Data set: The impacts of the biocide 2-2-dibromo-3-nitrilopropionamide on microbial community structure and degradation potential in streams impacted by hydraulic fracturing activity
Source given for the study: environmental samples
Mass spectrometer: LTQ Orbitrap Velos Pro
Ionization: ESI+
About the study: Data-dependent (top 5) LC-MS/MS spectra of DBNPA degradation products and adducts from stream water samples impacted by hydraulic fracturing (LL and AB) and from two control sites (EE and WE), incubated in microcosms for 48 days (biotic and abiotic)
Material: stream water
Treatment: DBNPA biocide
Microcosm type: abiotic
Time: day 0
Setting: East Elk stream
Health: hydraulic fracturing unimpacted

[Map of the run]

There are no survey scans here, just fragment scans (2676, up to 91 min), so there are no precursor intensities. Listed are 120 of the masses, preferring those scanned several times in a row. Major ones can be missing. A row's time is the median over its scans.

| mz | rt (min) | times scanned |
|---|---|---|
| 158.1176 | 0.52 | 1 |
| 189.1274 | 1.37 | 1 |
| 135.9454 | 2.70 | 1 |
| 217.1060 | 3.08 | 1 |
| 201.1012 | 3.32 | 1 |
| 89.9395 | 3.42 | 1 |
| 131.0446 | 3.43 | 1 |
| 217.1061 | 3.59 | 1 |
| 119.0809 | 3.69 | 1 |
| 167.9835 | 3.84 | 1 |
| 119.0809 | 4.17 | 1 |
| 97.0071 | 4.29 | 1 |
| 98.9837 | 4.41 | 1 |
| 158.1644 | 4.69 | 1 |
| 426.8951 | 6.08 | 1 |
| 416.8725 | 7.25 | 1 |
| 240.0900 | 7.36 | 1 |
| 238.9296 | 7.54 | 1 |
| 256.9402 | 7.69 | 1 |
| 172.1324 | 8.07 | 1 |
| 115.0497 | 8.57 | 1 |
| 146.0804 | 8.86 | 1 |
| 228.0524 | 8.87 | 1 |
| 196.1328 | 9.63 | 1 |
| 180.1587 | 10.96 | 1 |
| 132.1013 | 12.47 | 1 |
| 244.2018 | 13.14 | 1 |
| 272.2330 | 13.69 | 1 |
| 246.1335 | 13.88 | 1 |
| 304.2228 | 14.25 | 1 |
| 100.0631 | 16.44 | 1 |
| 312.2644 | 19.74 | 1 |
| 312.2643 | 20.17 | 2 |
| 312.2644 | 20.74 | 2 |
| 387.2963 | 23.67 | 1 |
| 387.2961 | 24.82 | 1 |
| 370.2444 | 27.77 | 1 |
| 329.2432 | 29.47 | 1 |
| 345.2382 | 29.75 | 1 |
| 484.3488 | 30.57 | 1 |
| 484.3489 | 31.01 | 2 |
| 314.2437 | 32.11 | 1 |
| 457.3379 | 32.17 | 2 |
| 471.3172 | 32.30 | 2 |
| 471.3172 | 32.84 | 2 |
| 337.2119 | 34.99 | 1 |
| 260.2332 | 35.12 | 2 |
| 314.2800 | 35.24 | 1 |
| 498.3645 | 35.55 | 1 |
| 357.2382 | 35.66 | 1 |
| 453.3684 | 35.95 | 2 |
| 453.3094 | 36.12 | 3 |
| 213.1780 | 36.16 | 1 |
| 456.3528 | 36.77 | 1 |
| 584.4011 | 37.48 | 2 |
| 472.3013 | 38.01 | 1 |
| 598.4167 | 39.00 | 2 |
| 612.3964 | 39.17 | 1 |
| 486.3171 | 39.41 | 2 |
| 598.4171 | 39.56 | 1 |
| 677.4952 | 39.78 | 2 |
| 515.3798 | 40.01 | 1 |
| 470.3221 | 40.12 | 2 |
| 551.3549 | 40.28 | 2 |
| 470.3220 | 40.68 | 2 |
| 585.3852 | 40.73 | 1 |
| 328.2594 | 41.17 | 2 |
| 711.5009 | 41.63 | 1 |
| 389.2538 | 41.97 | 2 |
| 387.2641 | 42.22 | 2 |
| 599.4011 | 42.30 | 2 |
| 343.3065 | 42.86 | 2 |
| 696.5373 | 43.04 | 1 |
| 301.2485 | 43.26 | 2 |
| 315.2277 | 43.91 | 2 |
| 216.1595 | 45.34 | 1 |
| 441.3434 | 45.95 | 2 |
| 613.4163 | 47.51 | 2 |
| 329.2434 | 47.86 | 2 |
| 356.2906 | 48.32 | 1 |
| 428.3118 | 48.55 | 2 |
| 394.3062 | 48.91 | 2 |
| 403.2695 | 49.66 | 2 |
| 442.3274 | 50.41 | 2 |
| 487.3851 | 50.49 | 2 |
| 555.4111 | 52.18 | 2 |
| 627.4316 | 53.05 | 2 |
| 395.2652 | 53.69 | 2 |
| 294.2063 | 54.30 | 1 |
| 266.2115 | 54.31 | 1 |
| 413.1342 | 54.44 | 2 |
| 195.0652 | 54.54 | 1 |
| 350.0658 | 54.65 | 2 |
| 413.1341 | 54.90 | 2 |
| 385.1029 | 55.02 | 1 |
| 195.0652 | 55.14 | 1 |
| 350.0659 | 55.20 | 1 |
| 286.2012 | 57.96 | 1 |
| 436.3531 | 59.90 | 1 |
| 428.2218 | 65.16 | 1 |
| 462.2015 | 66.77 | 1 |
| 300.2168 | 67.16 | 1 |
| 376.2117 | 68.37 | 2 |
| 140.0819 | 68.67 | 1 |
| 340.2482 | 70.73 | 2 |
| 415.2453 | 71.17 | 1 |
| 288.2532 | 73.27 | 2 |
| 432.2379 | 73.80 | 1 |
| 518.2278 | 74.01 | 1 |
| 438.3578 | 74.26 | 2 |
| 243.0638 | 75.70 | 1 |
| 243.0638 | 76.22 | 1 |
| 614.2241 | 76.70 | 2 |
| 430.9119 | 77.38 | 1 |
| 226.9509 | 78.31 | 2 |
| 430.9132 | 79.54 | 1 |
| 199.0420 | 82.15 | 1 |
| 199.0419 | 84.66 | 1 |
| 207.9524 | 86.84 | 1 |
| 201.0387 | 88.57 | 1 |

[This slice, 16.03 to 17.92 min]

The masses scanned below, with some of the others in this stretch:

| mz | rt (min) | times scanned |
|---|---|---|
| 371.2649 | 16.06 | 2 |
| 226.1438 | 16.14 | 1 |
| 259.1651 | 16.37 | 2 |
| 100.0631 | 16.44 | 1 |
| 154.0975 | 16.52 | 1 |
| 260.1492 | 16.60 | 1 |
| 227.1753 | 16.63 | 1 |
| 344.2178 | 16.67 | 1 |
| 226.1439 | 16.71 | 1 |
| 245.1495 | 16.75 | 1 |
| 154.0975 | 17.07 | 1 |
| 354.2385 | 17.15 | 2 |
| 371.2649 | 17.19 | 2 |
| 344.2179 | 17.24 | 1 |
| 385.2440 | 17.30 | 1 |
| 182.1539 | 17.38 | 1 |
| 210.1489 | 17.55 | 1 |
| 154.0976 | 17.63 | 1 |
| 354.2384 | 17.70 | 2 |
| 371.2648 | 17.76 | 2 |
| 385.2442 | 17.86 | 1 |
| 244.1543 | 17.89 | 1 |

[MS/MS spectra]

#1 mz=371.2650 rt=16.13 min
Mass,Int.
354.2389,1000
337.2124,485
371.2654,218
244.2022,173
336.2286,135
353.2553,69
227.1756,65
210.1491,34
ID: [M+H]+ of C18H34N4O4; a weak lead is N'-[6-[(6-amino-6-oxohexanoyl)amino]hexyl]hexanediamide, NC(=O)CCCCC(=O)NCCCCCCNC(=O)CCCCC(N)=O or something close to it. Confidence 0.50.
Structure candidates for C18H34N4O4 [M+H]+, most likely first: 0.23 N'-[6-[(6-amino-6-oxohexanoyl)amino]hexyl]hexanediamide, NC(=O)CCCCC(=O)NCCCCCCNC(=O)CCCCC(N)=O; 0.77 something else
Fragment ions: 227.1756 C12H23N2O2+; 244.2022 C12H26N3O2+; 336.2286 C18H30N3O3+; 353.2553 C18H33N4O3+; 354.2389 C18H32N3O4+; 371.2654 C18H35N4O4+ (precursor)

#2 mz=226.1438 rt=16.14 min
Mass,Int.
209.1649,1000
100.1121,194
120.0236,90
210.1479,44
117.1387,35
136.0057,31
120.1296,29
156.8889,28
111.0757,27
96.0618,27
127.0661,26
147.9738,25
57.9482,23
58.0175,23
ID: The ion is C12H20NO3+. Another ion of the same compound would help confirm this. Much of the strong signal is not assigned to this ion.

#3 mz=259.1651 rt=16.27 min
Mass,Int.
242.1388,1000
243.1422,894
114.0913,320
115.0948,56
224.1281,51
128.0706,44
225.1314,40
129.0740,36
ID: Ion C12H23N2O4+, likely [M+H]+ of C12H22N2O4; structure open. A better scan would help confirm this. Confidence 0.84.
Fragment ions: 114.0913 C6H12NO+; 128.0706 C6H10NO2+; 224.1281 C12H18NO3+; 242.1388 C12H20NO4+

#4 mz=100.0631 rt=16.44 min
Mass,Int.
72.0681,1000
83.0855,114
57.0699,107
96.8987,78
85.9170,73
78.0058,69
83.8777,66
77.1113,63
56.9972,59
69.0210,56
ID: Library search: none. No formula scored well. Losses from the precursor: CO to 72.0681.

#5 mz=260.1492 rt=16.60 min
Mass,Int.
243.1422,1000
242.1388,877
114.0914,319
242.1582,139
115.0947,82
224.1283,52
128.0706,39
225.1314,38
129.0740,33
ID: Ion C12H22NO5+, likely [M+H]+ of C12H21NO5; structure open. Confidence 0.95. Class: Fatty Acyls.
Fragment ions: 114.0914 C6H12NO+; 224.1283 C12H18NO3+; 242.1388 C12H20NO4+

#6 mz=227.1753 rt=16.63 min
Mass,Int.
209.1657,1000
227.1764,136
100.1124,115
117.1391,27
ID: Ion C12H23N2O2+, likely [M+H]+ of C12H22N2O2; structure open. Confidence 0.80.
Structure candidates for C12H22N2O2 [M+H]+, most likely first: 0.23 1,8-diazacyclotetradecane-2,7-dione, O=C1CCCCC(=O)NCCCCCCN1; 0.77 something else
Fragment ions: 100.1124 C6H14N+; 209.1657 C12H21N2O+; 227.1764 C12H23N2O2+ (precursor)

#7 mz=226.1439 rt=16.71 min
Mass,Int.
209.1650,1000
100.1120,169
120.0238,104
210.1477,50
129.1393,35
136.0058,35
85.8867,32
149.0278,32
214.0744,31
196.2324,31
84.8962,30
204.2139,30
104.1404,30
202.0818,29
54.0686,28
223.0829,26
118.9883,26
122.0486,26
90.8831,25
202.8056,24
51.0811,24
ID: Tentative composition C12H20NO3+. Another ion of the same compound would help confirm this. Much of the strong signal is not assigned to this ion.

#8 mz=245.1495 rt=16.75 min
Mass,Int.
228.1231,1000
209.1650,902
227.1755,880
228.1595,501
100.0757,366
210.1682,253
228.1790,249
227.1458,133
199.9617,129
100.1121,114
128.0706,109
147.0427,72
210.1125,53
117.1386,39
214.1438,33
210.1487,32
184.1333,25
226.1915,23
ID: Tentative composition C11H21N2O4+. Much of the strong signal is not assigned to this ion.

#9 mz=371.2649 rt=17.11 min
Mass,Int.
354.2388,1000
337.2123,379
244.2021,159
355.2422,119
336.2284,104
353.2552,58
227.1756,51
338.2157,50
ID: Ion C18H35N4O4+, likely [M+H]+ of C18H34N4O4; structure open. Confidence 0.89.
Structure candidates for C18H34N4O4 [M+H]+, most likely first: 0.31 N'-[6-[(6-amino-6-oxohexanoyl)amino]hexyl]hexanediamide, NC(=O)CCCCC(=O)NCCCCCCNC(=O)CCCCC(N)=O; 0.69 something else
Fragment ions: 227.1756 C12H23N2O2+; 244.2021 C12H26N3O2+; 336.2284 C18H30N3O3+; 353.2552 C18H33N4O3+; 354.2388 C18H32N3O4+

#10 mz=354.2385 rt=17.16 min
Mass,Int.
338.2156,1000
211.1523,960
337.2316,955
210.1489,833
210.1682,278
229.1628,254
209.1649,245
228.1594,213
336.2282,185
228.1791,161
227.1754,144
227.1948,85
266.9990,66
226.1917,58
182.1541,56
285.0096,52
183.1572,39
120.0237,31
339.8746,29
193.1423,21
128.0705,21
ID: Ion C18H32N3O4+, likely [M+H]+ of C18H31N3O4; structure open.

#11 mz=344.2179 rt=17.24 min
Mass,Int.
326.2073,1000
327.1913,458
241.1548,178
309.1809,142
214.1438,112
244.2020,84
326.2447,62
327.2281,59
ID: Ion C16H30N3O5+, likely [M+H]+ of C16H29N3O5; structure open. Confidence 0.89.
Fragment ions: 214.1438 C11H20NO3+; 241.1548 C12H21N2O3+; 244.2020 C12H26N3O2+; 309.1809 C16H25N2O4+; 326.2073 C16H28N3O4+; 327.1913 C16H27N2O5+

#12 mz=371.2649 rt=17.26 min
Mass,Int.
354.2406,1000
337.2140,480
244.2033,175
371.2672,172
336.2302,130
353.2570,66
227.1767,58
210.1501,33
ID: [M+H]+ of C18H34N4O4; a weak lead is N'-[6-[(6-amino-6-oxohexanoyl)amino]hexyl]hexanediamide, NC(=O)CCCCC(=O)NCCCCCCNC(=O)CCCCC(N)=O or something close to it. Confidence 0.50.
Structure candidates for C18H34N4O4 [M+H]+, most likely first: 0.23 N'-[6-[(6-amino-6-oxohexanoyl)amino]hexyl]hexanediamide, NC(=O)CCCCC(=O)NCCCCCCNC(=O)CCCCC(N)=O; 0.77 something else
Fragment ions: 227.1767 C12H23N2O2+; 336.2302 C18H30N3O3+; 353.2570 C18H33N4O3+; 354.2406 C18H32N3O4+; 371.2672 C18H35N4O4+ (precursor)

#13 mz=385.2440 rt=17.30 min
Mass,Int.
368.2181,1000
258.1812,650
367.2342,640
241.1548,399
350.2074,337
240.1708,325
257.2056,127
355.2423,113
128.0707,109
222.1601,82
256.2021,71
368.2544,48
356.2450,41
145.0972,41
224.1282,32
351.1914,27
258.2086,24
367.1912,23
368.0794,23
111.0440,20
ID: Ion C18H33N4O5+, likely [M+H]+ of C18H32N4O5; structure open. Confidence 0.91.
Fragment ions: 128.0707 C6H10NO2+; 145.0972 C6H13N2O2+; 222.1601 C12H20N3O+; 240.1708 C12H22N3O2+; 241.1548 C12H21N2O3+; 256.2021 C13H26N3O2+; 258.1812 C12H24N3O3+; 350.2074 C18H28N3O4+; 367.2342 C18H31N4O4+; 368.2181 C18H30N3O5+

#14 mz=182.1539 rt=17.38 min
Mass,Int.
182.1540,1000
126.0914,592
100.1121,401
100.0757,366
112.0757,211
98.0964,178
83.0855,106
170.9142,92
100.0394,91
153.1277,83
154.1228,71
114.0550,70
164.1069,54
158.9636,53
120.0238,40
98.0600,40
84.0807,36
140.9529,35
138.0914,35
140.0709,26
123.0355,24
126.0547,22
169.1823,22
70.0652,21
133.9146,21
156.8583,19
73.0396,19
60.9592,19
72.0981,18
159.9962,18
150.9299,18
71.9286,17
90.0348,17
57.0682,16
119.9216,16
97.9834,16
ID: Ion C11H20NO+, likely [M+H]+ of C11H19NO; structure open. Confidence 0.88.
Fragment ions: 83.0855 C6H11+; 84.0807 C5H10N+; 98.0600 C5H8NO+; 98.0964 C6H12N+; 100.0757 C5H10NO+; 100.1121 C6H14N+; 112.0757 C6H10NO+; 126.0914 C7H12NO+; 138.0914 C8H12NO+; 153.1277 C10H17O+; 154.1228 C9H16NO+; 182.1540 C11H20NO+ (precursor)

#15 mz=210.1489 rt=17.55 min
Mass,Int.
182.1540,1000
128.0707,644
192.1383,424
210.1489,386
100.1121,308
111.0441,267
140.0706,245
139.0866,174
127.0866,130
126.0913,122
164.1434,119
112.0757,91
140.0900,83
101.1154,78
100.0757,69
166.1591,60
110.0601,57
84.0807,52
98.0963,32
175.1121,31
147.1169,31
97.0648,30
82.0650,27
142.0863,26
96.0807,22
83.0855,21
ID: The ion is C12H20NO2+. Possibly formed in the source. Confidence 0.99.
Fragment ions: 84.0807 C5H10N+; 100.0757 C5H10NO+; 100.1121 C6H14N+; 110.0601 C6H8NO+; 111.0441 C6H7O2+; 112.0757 C6H10NO+; 126.0913 C7H12NO+; 128.0707 C6H10NO2+; 140.0706 C7H10NO2+; 164.1434 C11H18N+; 166.1591 C11H20N+; 182.1540 C11H20NO+; 192.1383 C12H18NO+; 210.1489 C12H20NO2+ (precursor)

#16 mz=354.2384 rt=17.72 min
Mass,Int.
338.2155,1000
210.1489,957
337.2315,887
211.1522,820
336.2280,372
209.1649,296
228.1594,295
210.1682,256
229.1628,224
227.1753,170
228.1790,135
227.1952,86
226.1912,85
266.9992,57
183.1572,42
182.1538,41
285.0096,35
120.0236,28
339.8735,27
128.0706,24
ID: Ion C18H32N3O4+, likely [M+H]+ of C18H31N3O4; structure open.

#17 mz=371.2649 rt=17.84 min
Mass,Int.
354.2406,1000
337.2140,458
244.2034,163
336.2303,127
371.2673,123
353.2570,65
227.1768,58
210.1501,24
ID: [M+H]+ of C18H34N4O4; a weak lead is N'-[6-[(6-amino-6-oxohexanoyl)amino]hexyl]hexanediamide, NC(=O)CCCCC(=O)NCCCCCCNC(=O)CCCCC(N)=O or something close to it. Confidence 0.50.
Structure candidates for C18H34N4O4 [M+H]+, most likely first: 0.23 N'-[6-[(6-amino-6-oxohexanoyl)amino]hexyl]hexanediamide, NC(=O)CCCCC(=O)NCCCCCCNC(=O)CCCCC(N)=O; 0.77 something else
Fragment ions: 227.1768 C12H23N2O2+; 336.2303 C18H30N3O3+; 353.2570 C18H33N4O3+; 354.2406 C18H32N3O4+; 371.2673 C18H35N4O4+ (precursor)

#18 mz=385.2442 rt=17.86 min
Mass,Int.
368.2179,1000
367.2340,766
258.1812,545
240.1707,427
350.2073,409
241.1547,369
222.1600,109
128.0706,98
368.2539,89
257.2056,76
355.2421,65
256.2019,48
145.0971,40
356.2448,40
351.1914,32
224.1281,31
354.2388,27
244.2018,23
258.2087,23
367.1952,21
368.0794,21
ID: Ion C18H33N4O5+, likely [M+H]+ of C18H32N4O5; structure open. Confidence 0.91.
Fragment ions: 128.0706 C6H10NO2+; 222.1600 C12H20N3O+; 240.1707 C12H22N3O2+; 241.1547 C12H21N2O3+; 256.2019 C13H26N3O2+; 258.1812 C12H24N3O3+; 350.2073 C18H28N3O4+; 367.2340 C18H31N4O4+; 368.2179 C18H30N3O5+

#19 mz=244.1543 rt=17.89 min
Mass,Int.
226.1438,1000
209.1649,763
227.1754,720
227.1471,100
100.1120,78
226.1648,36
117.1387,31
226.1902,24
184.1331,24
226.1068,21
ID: Tentative composition C12H22NO4+. Much of the strong signal is not assigned to this ion.

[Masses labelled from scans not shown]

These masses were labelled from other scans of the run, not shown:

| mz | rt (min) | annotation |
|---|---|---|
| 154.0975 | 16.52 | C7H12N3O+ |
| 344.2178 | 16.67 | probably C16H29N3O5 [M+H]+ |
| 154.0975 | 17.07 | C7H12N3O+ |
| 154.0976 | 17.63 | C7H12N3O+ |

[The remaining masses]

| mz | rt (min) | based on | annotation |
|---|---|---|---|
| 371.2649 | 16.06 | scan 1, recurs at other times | tentatively N'-[6-[(6-amino-6-oxohexanoyl)amino]hexyl]hexanediamide or an isomer, C18H34N4O4 [M+H]+, usually a lab contaminant (perhaps background, or a peak's tail) |
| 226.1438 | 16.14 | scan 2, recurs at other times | probably C12H20NO3+ (the spectrum may be mixed) (perhaps background, or a peak's tail) |
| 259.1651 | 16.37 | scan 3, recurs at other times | probably C12H22N2O4 [M+H]+ (perhaps background, or a peak's tail) |
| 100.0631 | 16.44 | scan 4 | not assigned |
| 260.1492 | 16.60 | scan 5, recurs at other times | probably C12H21NO5 [M+H]+ (perhaps background, or a peak's tail) |
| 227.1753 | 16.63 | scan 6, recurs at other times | probably C12H22N2O2 [M+H]+ (perhaps background, or a peak's tail) |
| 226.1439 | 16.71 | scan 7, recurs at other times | tentatively C12H20NO3+ (the spectrum may be mixed) (perhaps background, or a peak's tail) |
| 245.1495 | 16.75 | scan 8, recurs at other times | tentatively C11H21N2O4+ (the spectrum may be mixed) (perhaps background, or a peak's tail) |
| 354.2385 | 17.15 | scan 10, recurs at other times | probably C18H31N3O4 [M+H]+ (perhaps background, or a peak's tail) |
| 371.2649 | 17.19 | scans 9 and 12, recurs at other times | tentatively N'-[6-[(6-amino-6-oxohexanoyl)amino]hexyl]hexanediamide or an isomer, C18H34N4O4 [M+H]+, usually a lab contaminant (perhaps background, or a peak's tail) |
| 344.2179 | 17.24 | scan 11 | probably C16H29N3O5 [M+H]+ |
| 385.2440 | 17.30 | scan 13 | probably C18H32N4O5 [M+H]+ |
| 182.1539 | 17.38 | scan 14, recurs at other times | probably C11H19NO [M+H]+ (perhaps background, or a peak's tail) |
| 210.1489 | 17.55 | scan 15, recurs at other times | C12H20NO2+ (perhaps background, or a peak's tail) |
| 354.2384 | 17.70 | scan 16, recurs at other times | probably C18H31N3O4 [M+H]+ (perhaps background, or a peak's tail) |
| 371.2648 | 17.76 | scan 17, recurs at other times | tentatively N'-[6-[(6-amino-6-oxohexanoyl)amino]hexyl]hexanediamide or an isomer, C18H34N4O4 [M+H]+, usually a lab contaminant (perhaps background, or a peak's tail) |
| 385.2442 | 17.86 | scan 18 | probably C18H32N4O5 [M+H]+ |
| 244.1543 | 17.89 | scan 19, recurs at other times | tentatively C12H22NO4+ (the spectrum may be mixed) (perhaps background, or a peak's tail) |